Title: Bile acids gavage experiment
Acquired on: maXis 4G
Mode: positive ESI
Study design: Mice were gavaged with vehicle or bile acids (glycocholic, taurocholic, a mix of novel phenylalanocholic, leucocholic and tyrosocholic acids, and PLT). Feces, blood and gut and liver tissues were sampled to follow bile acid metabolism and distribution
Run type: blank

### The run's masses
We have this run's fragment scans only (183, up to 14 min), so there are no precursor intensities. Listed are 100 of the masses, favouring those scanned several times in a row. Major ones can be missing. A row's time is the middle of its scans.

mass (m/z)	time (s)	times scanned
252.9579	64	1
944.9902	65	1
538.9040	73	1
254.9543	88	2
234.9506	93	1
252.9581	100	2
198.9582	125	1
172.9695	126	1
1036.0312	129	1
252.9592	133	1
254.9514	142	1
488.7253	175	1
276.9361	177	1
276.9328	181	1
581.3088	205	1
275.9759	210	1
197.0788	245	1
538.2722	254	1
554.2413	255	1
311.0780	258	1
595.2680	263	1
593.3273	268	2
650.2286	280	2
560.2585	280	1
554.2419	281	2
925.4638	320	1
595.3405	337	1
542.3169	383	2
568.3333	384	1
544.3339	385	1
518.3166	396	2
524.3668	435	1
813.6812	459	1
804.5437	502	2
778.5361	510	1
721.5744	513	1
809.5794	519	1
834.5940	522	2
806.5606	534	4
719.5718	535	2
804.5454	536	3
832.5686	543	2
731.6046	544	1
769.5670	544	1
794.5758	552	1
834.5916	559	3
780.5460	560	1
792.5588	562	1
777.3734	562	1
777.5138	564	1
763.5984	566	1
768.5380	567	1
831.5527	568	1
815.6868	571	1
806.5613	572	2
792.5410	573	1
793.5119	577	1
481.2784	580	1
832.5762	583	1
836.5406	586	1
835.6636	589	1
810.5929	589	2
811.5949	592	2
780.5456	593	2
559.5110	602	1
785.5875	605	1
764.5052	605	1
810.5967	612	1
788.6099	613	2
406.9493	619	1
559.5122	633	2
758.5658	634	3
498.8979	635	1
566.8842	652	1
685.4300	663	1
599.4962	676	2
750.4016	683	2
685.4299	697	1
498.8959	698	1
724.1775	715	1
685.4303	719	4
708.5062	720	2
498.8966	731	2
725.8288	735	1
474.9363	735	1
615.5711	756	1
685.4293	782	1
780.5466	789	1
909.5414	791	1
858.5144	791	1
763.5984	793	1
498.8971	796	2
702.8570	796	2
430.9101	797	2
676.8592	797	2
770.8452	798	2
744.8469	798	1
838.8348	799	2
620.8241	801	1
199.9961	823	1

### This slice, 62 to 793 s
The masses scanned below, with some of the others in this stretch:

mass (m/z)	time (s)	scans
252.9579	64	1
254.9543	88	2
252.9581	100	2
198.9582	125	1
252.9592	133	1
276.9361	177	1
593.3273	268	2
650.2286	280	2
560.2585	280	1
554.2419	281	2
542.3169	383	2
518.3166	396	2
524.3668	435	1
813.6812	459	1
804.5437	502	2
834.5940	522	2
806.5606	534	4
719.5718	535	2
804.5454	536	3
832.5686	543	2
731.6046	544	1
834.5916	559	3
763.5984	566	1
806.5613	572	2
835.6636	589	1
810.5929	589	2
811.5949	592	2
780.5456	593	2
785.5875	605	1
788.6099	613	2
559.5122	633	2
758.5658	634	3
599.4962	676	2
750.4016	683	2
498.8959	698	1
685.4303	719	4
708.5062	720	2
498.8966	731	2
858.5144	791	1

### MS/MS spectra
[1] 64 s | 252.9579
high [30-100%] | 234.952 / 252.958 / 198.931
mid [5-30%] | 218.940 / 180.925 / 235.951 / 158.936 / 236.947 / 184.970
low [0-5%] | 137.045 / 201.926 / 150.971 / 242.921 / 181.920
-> Reads as inorganic or metal-containing ion.

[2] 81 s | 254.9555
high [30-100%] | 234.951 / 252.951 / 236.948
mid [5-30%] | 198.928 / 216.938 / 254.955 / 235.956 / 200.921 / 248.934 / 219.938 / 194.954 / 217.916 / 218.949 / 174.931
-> Reads as inorganic or metal-containing ion.

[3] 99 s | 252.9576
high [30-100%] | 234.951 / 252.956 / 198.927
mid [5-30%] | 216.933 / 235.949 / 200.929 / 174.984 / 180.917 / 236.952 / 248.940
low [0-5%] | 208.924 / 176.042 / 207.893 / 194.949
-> Reads as inorganic or metal-containing ion.

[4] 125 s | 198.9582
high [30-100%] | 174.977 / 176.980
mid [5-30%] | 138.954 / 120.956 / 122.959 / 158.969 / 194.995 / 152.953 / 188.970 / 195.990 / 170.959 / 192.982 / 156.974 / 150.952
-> Reads as inorganic or metal-containing ion.

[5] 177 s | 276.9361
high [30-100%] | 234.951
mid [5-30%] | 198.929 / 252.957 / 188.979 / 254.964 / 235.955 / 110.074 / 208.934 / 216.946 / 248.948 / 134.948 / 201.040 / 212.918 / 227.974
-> Reads as inorganic or metal-containing ion.

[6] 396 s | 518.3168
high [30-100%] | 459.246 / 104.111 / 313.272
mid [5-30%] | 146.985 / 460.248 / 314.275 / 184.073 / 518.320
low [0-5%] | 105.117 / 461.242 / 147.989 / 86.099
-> [M+Na]+ of LPC 16:0, C24H50NO7P.
Peak formulas, by exact mass:
146.985: C4H4O4P+
459.246: C21H41NaO7P+ loss of C3H9N
518.320: C24H50NNaO7P+ (precursor)

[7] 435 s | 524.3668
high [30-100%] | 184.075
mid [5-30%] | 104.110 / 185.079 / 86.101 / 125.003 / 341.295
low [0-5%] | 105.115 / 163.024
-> Ion formula C26H55NO7P+; adduct and structure open. Likely class: Glycerophospholipids.

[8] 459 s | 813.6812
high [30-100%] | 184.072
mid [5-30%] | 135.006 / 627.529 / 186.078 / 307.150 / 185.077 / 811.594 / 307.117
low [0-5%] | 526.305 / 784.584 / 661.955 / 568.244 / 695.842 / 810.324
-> Fragments are those of a sphingomyelin. Mass fits SM 42:2;O2, C47H93N2O6P, as [M+H]+.
Peak formulas, by exact mass:
184.072: C5H15NO4P+

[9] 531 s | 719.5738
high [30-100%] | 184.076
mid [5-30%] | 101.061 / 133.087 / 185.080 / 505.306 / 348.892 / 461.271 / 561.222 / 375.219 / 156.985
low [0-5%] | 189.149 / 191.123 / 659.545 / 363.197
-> Tentatively the lipid PC O-32:1 (C40H80NO7P, [M+H]+). The selected precursor is its M+1 isotope peak.

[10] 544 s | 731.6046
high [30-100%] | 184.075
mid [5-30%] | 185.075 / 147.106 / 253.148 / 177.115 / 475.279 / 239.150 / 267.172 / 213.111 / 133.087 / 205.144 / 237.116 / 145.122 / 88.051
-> Level 3: SM 36:1;O2 | C41H83N2O6P | [M+H]+. Only the total of carbons and double bonds is known.
Peak formulas, by exact mass:
145.122: C8H17O2+

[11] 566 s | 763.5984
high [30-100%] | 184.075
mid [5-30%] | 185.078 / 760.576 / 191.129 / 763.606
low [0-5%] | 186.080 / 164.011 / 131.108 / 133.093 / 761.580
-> Best ion formula, uncertain: C42H85NO8P+. The selected precursor is its M+1 isotope peak.

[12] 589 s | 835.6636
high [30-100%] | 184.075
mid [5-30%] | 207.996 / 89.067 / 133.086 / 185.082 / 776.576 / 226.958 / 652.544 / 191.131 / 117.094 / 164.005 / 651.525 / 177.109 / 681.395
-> Tentatively the lipid SM 44:5;O2 (C49H91N2O6P, [M+H]+).
Peak formulas, by exact mass:
651.525: C38H72N2O4P+ loss of C11H20O2
652.544: C39H75NO4P+ loss of C10H17NO2

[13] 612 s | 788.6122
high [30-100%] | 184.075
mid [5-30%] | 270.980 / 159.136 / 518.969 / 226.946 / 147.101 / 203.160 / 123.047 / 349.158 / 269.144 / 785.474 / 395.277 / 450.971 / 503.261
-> Level 3: PC 36:1 | C44H86NO8P | [M+H]+.
Peak formulas, by exact mass:
147.101: C7H15O3+
395.277: C23H39O5+

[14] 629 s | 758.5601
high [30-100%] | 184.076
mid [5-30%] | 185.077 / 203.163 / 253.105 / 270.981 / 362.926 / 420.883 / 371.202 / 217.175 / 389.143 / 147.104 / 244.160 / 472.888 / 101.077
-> C42H81NO8P+; most likely C42H80NO8P as [M+H]+. No structure assigned.
Peak formulas, by exact mass:
184.076: C12H10NO+
203.163: C11H23O3+

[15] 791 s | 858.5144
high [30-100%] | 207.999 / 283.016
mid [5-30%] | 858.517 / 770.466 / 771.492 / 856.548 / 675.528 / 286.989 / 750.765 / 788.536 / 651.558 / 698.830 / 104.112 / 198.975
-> Tentatively the lipid PS 40:6 (C46H78NO10P, [M+Na]+). This scan alone may not settle the call.
Peak formulas, by exact mass:
207.999: C3H8NNaO6P+

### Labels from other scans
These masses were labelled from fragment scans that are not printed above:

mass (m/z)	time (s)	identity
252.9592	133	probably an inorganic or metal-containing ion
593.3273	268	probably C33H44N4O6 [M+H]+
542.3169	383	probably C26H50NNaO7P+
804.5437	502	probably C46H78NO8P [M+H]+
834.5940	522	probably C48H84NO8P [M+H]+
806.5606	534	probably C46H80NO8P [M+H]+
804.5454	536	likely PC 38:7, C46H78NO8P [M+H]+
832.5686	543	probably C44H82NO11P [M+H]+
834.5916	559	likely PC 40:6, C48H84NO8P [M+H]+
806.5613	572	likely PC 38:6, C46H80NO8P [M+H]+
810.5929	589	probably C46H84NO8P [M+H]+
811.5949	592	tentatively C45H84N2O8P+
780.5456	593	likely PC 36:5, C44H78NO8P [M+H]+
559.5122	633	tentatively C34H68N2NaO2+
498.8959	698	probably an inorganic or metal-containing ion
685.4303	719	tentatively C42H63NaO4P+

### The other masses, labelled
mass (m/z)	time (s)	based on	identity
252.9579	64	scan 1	probably an inorganic or metal-containing ion
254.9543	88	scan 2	probably an inorganic or metal-containing ion
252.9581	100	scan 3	probably an inorganic or metal-containing ion
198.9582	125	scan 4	probably an inorganic or metal-containing ion
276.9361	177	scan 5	probably an inorganic or metal-containing ion
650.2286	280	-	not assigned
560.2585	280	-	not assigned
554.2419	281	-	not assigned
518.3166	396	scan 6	LPC 16:0, C24H50NO7P [M+Na]+
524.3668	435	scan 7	C26H55NO7P+
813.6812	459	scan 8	SM 42:2;O2, C47H93N2O6P [M+H]+
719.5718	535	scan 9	perhaps an isotope peak of C40H81NO7P+
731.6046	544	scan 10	SM 36:1;O2, C41H83N2O6P [M+H]+
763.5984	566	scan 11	perhaps an isotope peak of C42H85NO8P+
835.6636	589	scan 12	tentatively SM 44:5;O2, C49H91N2O6P [M+H]+
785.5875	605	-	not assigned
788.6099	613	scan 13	PC 36:1, C44H86NO8P [M+H]+
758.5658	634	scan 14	probably C42H80NO8P [M+H]+
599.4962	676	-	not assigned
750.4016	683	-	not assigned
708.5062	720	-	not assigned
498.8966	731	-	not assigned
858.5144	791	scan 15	tentatively PS 40:6, C46H78NO10P [M+Na]+